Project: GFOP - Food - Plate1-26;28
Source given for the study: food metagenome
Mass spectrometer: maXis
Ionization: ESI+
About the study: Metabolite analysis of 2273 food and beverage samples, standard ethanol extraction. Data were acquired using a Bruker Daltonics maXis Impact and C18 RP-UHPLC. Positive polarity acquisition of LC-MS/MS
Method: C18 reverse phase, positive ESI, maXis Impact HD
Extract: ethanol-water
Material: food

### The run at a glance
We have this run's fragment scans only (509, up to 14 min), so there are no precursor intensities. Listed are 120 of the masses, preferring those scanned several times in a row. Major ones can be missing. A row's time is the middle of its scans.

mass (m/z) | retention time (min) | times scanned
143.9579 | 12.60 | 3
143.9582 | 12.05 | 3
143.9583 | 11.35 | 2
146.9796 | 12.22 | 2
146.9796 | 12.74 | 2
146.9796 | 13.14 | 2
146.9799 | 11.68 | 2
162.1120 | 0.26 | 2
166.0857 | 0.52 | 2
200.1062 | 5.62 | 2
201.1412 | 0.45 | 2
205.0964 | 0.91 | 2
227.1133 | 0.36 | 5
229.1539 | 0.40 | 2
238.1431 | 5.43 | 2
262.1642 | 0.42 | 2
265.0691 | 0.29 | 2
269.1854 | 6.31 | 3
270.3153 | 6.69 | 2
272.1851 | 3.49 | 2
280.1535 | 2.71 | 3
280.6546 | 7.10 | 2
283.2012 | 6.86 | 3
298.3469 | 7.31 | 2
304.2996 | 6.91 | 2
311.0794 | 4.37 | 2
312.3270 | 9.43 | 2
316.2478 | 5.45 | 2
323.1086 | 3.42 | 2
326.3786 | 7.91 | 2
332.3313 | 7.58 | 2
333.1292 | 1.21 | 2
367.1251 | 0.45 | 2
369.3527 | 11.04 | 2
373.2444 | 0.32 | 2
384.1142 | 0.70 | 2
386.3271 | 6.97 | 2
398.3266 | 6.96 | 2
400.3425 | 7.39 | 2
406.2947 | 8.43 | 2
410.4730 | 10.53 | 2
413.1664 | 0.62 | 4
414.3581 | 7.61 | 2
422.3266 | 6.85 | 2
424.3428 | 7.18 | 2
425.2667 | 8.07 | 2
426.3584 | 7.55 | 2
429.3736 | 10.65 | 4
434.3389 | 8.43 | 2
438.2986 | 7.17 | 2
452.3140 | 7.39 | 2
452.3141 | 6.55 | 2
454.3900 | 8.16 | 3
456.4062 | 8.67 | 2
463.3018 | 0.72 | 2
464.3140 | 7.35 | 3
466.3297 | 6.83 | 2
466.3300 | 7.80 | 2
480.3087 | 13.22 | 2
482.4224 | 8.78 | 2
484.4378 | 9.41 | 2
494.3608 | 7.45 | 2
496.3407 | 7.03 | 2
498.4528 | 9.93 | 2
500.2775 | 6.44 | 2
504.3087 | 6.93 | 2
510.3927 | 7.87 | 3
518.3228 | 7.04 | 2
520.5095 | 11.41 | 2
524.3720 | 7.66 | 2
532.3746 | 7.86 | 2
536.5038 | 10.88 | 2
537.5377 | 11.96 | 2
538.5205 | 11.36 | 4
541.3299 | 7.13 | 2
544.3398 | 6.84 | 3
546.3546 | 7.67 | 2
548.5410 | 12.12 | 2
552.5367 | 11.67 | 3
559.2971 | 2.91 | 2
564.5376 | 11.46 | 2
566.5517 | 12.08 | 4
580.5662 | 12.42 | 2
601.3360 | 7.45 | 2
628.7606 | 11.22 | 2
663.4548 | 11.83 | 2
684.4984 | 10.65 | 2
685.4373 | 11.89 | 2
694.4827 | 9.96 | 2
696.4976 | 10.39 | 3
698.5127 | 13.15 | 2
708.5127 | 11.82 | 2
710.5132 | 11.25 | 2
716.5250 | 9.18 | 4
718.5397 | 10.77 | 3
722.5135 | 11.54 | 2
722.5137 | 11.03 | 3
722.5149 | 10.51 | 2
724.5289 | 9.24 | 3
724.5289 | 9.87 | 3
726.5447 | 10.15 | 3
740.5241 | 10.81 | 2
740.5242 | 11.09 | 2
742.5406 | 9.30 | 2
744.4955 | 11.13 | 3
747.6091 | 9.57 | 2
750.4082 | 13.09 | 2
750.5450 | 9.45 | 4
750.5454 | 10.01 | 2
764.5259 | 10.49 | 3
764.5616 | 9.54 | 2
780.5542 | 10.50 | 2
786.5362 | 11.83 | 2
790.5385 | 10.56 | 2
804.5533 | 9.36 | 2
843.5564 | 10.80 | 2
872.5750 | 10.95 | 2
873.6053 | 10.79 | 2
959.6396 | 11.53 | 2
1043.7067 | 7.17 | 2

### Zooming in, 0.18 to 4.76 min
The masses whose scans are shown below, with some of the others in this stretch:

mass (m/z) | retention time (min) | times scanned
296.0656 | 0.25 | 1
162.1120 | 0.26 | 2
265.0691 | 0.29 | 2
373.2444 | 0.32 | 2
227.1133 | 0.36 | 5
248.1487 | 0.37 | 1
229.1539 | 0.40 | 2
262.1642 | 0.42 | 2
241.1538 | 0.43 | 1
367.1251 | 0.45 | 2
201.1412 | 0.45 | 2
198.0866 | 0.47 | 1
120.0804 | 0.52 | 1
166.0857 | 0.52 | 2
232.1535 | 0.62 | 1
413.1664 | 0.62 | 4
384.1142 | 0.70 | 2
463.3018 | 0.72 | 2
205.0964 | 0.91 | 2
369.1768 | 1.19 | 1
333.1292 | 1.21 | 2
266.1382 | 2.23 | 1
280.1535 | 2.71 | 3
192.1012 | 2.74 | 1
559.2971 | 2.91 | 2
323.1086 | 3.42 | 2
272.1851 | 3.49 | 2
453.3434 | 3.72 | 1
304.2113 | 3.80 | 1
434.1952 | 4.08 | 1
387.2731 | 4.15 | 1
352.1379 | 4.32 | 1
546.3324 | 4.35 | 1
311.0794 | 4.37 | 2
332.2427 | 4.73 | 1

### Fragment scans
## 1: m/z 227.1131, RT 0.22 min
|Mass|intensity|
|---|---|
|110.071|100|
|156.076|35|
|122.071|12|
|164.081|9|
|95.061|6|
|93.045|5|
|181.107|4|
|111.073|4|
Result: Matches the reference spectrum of Carnosine. Formula C9H14N4O3, ion [M+H]+, structure NCCC(O)=NC(Cc1cnc[nH]1)C(=O)O. Compound class: Organic acids and derivatives / Peptidomimetics.
Fragment ions: 181.107 = C8H13N4O+ (CH2O2 lost); 164.081 = C8H10N3O+ (CH5NO2 lost); 156.076 = C6H10N3O2+ (C3H5NO lost); 122.071 = C6H8N3+; 110.071 = C5H8N3+ histidine immonium; 95.061 = C5H7N2+; 93.045 = C5H5N2+

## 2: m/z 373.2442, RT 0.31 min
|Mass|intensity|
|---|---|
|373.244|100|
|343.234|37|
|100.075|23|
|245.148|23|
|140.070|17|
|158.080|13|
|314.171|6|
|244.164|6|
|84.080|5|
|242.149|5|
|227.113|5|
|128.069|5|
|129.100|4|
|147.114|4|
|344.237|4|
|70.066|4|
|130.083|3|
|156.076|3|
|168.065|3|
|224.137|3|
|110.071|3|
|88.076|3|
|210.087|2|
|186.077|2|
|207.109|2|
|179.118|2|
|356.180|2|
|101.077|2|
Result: Composition C17H33N4O5+; not identified further.
Fragment ions: 373.244 = precursor; 343.234 = C16H31N4O4+ (CH2O lost); 314.171 = C14H24N3O5+ (C3H9N lost); 245.148 = C11H21N2O4+; 244.164 = C11H22N3O3+; 242.149 = C11H20N3O3+; 227.113 = C9H15N4O3+; 207.109 = C6H15N4O4+; 186.077 = C8H12NO4+; 179.118 = C10H15N2O+; 168.065 = C8H10NO3+; 158.080 = C7H12NO3+; 156.076 = C6H10N3O2+; 140.070 = C7H10NO2+; 128.069 = C6H10NO2+; 110.071 = C5H8N3+; 100.075 = C5H10NO+; 88.076 = C4H10NO+; 84.080 = C5H10N+; 70.066 = C4H8N+

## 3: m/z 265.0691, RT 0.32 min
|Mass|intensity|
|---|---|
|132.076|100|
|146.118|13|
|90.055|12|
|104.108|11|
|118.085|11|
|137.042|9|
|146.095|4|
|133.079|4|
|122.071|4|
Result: Appears at about the same time as scan 1, and together they fit one molecule, C9H14N4O3, as [M+H]+ there and [M+K]+ here. Going by this scan only: Low-mass fragments fit 118.085 C5H12NO2+, 104.108 C5H14NO+, 90.055 C3H8NO2+. Formula: undetermined. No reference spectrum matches.

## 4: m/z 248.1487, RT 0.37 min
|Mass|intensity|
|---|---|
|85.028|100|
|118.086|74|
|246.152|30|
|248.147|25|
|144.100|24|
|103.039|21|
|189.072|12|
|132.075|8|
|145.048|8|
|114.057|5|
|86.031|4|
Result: CAR 4:0;O, C11H21NO5, [M+H]+; acylcarnitine by its class-specific fragments. Only the carbons, unsaturation and extra oxygens of the chain are known.
Fragment ions: 248.147 = precursor; 145.048 = C6H9O4+; 144.100 = C7H14NO2+; 118.086 = C5H12NO2+; 103.039 = C4H7O3+; 85.028 = C4H5O2+

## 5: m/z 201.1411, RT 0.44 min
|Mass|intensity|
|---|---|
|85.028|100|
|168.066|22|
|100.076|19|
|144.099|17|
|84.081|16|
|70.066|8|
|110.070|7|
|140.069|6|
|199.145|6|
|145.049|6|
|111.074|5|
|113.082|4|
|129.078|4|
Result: Low-mass fragments fit 84.081 C5H10N+, 70.066 C4H8N+. Formula: undetermined. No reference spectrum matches.

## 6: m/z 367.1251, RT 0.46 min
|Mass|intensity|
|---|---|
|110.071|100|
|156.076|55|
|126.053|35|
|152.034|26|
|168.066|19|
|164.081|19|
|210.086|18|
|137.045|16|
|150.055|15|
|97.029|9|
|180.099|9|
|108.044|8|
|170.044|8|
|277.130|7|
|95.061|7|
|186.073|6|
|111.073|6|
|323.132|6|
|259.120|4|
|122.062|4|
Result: Ion formula probably C15H19N4O7+.
Fragment ions: 323.132 = C14H19N4O5+ (CO2 lost); 277.130 = C13H17N4O3+ (C2H2O4 lost); 259.120 = C13H15N4O2+; 210.086 = C9H12N3O3+; 186.073 = C3H12N3O6+; 170.044 = C7H8NO4+; 168.066 = C8H10NO3+; 164.081 = C8H10N3O+; 156.076 = C6H10N3O2+; 152.034 = C7H6NO3+; 150.055 = C8H8NO2+; 110.071 = C5H8N3+; 108.044 = C6H6NO+; 97.029 = C5H5O2+; 95.061 = C5H7N2+

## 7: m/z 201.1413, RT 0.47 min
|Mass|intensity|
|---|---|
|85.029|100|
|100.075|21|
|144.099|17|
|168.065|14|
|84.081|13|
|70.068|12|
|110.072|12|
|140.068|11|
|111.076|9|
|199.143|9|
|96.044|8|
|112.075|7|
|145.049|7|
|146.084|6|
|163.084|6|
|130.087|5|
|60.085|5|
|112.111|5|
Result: Low-mass fragments fit 84.081 C5H10N+. Formula: undetermined. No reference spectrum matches.

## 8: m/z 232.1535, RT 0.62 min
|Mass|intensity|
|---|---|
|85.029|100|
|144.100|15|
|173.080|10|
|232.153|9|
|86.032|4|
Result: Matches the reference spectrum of CAR 4:0: C11H21NO4, ion [M+H]+. The spectrum gives chain length, not branching or attachment site. Compound class: acylcarnitine.
Fragment ions: 232.153 = precursor; 173.080 = C8H13O4+ (C3H9N lost); 144.100 = C7H14NO2+ (C4H8O2 lost); 85.029 = C4H5O2+

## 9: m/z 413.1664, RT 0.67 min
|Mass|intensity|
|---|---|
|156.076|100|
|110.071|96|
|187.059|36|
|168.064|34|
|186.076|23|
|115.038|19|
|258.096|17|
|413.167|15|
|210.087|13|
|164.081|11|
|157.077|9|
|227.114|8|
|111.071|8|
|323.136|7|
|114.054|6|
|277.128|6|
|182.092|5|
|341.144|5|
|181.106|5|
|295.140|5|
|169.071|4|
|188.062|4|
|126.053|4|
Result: Likely formula C17H24N4O8 ([M+H]+, ion C17H25N4O8+). Likely class: Peptidomimetics.
Fragment ions: 413.167 = precursor; 341.144 = C14H21N4O6+ (C3H4O2 lost); 258.096 = C11H16NO6+; 210.087 = C9H12N3O3+; 186.076 = C8H12NO4+; 182.092 = C8H12N3O2+; 181.106 = C7H17O5+; 164.081 = C8H10N3O+; 156.076 = C6H10N3O2+; 115.038 = C5H7O3+; 114.054 = C5H8NO2+; 110.071 = C5H8N3+

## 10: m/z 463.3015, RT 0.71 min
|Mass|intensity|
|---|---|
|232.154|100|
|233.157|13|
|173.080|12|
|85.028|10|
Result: Composition C22H43N2O8+; not identified further.
Fragment ions: 232.154 = C11H22NO4+; 173.080 = C8H13O4+; 85.028 = C4H5O2+

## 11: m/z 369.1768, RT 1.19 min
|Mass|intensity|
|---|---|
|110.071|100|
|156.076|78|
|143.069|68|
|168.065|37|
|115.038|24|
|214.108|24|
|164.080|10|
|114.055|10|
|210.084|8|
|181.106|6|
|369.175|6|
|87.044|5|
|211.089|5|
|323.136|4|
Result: Likely formula C16H24N4O6 ([M+H]+, ion C16H25N4O6+). Likely class: Peptidomimetics.
Possible structures for C16H24N4O6 [M+H]+ (probability): CCOC(=O)CCCC(=O)NCCC(=O)NC(Cc1cnc[nH]1)C(=O)O (in silico): 21%; something else: 79%
Fragment ions: 369.175 = precursor; 214.108 = C10H16NO4+; 181.106 = C7H17O5+; 168.065 = C8H10NO3+; 156.076 = C6H10N3O2+; 143.069 = C7H11O3+; 115.038 = C5H7O3+; 114.055 = C5H8NO2+; 110.071 = C5H8N3+; 87.044 = C4H7O2+

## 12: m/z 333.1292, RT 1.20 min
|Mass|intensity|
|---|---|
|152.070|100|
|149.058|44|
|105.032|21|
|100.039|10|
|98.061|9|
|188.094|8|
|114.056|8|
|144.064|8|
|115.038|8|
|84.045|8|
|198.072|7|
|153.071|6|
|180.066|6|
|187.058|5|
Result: Low-mass fragments fit 115.038 C5H7O3+, 114.056 C5H8NO2+, 100.039 C4H6NO2+, 98.061 C5H8NO+, 84.045 C4H6NO+. Ranked ion formulas (unconfirmed): C13H21N2O8+, score 0.49. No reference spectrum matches.

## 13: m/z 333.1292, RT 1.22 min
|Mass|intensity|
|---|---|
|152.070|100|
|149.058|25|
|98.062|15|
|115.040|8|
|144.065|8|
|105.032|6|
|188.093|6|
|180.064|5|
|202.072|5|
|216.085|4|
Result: Low-mass fragments fit 144.065 C6H10NO3+. Ranked ion formulas (unconfirmed): C13H21N2O8+, score 0.39. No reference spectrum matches.

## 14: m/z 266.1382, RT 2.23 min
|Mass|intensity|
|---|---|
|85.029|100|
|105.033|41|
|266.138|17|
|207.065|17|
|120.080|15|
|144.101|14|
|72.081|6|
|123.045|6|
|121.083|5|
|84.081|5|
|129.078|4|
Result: Composition C14H20NO4+; not identified further. Likely class: Benzene and substituted derivatives.
Fragment ions: 266.138 = precursor; 207.065 = C11H11O4+ (C3H9N lost); 144.101 = C7H14NO2+; 120.080 = C8H10N+; 105.033 = C7H5O+; 85.029 = C4H5O2+; 84.081 = C5H10N+; 72.081 = C4H10N+

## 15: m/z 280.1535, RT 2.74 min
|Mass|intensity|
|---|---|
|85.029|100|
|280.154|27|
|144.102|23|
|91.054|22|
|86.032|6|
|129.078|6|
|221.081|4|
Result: Composition C15H22NO4+; not identified further. Likely class: Fatty Acyls.
Fragment ions: 280.154 = precursor; 221.081 = C12H13O4+ (C3H9N lost); 144.102 = C7H14NO2+; 91.054 = C7H7+; 85.029 = C4H5O2+

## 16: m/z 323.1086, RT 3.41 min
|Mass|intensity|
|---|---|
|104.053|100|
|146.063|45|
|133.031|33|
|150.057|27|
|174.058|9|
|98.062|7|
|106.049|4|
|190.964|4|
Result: Likely CSCCC(NC(=O)C(CCSC)NC(C)=O)C(=O)O or a close isomer (C12H22N2O4S2, [M+H]+). Likely class: Carboxylic acids and derivatives.
Fragment ions: 174.058 = C7H12NO2S+; 150.057 = C5H12NO2S+; 146.063 = C6H12NOS+; 133.031 = C5H9O2S+; 106.049 = C3H8NO3+; 104.053 = C4H10NS+

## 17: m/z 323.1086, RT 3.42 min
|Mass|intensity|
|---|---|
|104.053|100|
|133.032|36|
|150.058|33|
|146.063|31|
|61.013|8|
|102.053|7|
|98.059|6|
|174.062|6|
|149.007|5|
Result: Likely CSCCC(NC(=O)C(CCSC)NC(C)=O)C(=O)O or a close isomer (C12H22N2O4S2, [M+H]+). Likely class: Carboxylic acids and derivatives.
Fragment ions: 150.058 = C5H12NO2S+; 146.063 = C6H12NOS+; 133.032 = C5H9O2S+; 104.053 = C4H10NS+; 98.059 = C5H8NO+

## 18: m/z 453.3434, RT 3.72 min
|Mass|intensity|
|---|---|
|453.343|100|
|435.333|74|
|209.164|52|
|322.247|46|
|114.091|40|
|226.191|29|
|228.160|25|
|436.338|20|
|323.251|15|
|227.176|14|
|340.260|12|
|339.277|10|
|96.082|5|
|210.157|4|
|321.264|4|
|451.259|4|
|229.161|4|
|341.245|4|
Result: Composition C24H45N4O4+; not identified further.
Fragment ions: 453.343 = precursor; 435.333 = C24H43N4O3+ (H2O lost); 322.247 = C18H32N3O2+; 321.264 = C18H33N4O+; 228.160 = C12H22NO3+; 227.176 = C12H23N2O2+; 226.191 = C12H24N3O+; 209.164 = C12H21N2O+; 114.091 = C6H12NO+

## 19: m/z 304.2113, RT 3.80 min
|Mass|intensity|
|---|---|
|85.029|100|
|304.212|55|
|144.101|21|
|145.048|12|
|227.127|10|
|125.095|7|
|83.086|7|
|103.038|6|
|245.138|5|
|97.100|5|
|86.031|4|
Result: acylcarnitine; CAR 8:0;O; C15H29NO5; [M+H]+.
Fragment ions: 304.212 = precursor; 245.138 = C12H21O5+ (C3H9N lost); 227.127 = C12H19O4+; 144.101 = C7H14NO2+; 125.095 = C8H13O+; 103.038 = C4H7O3+; 97.100 = C7H13+; 85.029 = C4H5O2+; 83.086 = C6H11+

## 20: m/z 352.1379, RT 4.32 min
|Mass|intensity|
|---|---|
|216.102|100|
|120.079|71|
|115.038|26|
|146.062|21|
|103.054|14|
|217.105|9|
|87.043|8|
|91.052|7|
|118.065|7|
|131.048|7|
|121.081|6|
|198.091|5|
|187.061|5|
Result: Likely formula C17H21NO7 ([M+H]+, ion C17H22NO7+). Likely class: Carboxylic acids and derivatives.
Fragment ions: 216.102 = C13H14NO2+; 198.091 = C13H12NO+; 187.061 = C8H11O5+; 131.048 = C9H7O+; 120.079 = C8H10N+; 118.065 = C8H8N+; 115.038 = C5H7O3+; 103.054 = C8H7+; 87.043 = C4H7O2+

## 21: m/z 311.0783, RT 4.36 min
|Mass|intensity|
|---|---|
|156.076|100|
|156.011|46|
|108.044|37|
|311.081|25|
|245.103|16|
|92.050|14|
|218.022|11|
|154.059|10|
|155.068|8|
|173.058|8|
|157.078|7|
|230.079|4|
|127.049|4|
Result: Likely Sulfadimethoxine, COc1cc(NS(=O)(=O)c2ccc(N)cc2)nc(OC)n1 (C12H14N4O4S, [M+H]+). Likely class: Benzene and substituted derivatives.
Possible structures for C12H14N4O4S [M+H]+ (probability): Sulfadimethoxine, COc1cc(NS(=O)(=O)c2ccc(N)cc2)nc(OC)n1: 79%; sulphamoprine, COc1cc(OC)nc(NS(=O)(=O)c2ccc(N)cc2)n1: 9%; Sulfadoxine, COc1ncnc(NS(=O)(=O)c2ccc(N)cc2)c1OC: 5%; something else: 7%
Fragment ions: 311.081 = precursor; 245.103 = C12H13N4O2+ (H2O2S lost); 218.022 = C6H8N3O4S+ (*S(=O)(=O)Nc1cc(OC)nc(OC)n1); 156.076 = C6H10N3O2+ (*Nc1cc(OC)nc(OC)n1); 156.011 = C6H6NO2S+ (*S(=O)(=O)c1ccc(N)cc1); 127.049 = C5H7N2O2+; 108.044 = C6H6NO+; 92.050 = C6H6N+ (*c1ccc(N)cc1)

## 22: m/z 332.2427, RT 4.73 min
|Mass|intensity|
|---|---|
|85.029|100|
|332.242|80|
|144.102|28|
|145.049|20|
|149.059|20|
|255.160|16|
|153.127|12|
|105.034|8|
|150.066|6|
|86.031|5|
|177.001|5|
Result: Lipid: CAR 10:0;O (C17H33NO5, [M+H]+).
Fragment ions: 332.242 = precursor; 255.160 = C14H23O4+; 153.127 = C10H17O+; 149.059 = C9H9O2+; 145.049 = C6H9O4+; 144.102 = C7H14NO2+; 105.034 = C7H5O+; 85.029 = C4H5O2+

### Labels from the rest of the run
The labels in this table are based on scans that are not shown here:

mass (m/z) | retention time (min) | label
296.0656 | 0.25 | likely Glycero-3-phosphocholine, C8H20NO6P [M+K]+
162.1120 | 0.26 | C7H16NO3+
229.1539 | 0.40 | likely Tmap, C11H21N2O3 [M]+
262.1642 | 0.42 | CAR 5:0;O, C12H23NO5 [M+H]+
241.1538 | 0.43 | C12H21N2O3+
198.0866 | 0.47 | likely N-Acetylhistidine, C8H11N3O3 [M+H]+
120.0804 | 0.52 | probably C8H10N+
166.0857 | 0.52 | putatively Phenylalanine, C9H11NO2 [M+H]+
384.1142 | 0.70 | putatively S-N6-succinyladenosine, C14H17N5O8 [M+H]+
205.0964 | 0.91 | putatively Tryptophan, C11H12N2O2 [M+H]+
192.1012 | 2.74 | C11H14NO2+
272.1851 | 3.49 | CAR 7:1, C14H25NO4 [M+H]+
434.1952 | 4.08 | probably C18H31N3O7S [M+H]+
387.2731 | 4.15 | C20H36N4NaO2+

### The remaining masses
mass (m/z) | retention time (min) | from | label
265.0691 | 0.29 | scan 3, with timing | probably [M+K]+ of the molecule that gives 227.1133 (putatively Carnosine)
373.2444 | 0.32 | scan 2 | C17H33N4O5+
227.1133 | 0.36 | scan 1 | putatively Carnosine, C9H14N4O3 [M+H]+
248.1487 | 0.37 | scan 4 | CAR 4:0;O, C11H21NO5 [M+H]+
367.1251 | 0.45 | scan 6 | tentatively C15H19N4O7+
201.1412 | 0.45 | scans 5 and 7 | no label
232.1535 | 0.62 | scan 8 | putatively CAR 4:0, C11H21NO4 [M+H]+
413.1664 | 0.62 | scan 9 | probably C17H24N4O8 [M+H]+
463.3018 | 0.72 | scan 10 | C22H43N2O8+
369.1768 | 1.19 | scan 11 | probably C16H24N4O6 [M+H]+
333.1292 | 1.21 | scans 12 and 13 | no label
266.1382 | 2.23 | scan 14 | C14H20NO4+
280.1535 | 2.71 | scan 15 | C15H22NO4+
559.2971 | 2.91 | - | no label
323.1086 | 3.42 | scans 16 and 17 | likely CSCCC(NC(=O)C(CCSC)NC(C)=O)C(=O)O or an isomer, C12H22N2O4S2 [M+H]+
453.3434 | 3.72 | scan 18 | C24H45N4O4+
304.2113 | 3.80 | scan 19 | CAR 8:0;O, C15H29NO5 [M+H]+
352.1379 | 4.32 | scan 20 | probably C17H21NO7 [M+H]+
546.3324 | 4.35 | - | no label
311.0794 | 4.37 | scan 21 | likely Sulfadimethoxine, C12H14N4O4S [M+H]+, often an added standard
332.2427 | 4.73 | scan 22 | CAR 10:0;O, C17H33NO5 [M+H]+

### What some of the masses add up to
- At 0.36 min, 2 masses probably come from one molecule, putatively Carnosine (C9H14N4O3): 227.1133 [M+H]+ and 265.0691 [M+K]+.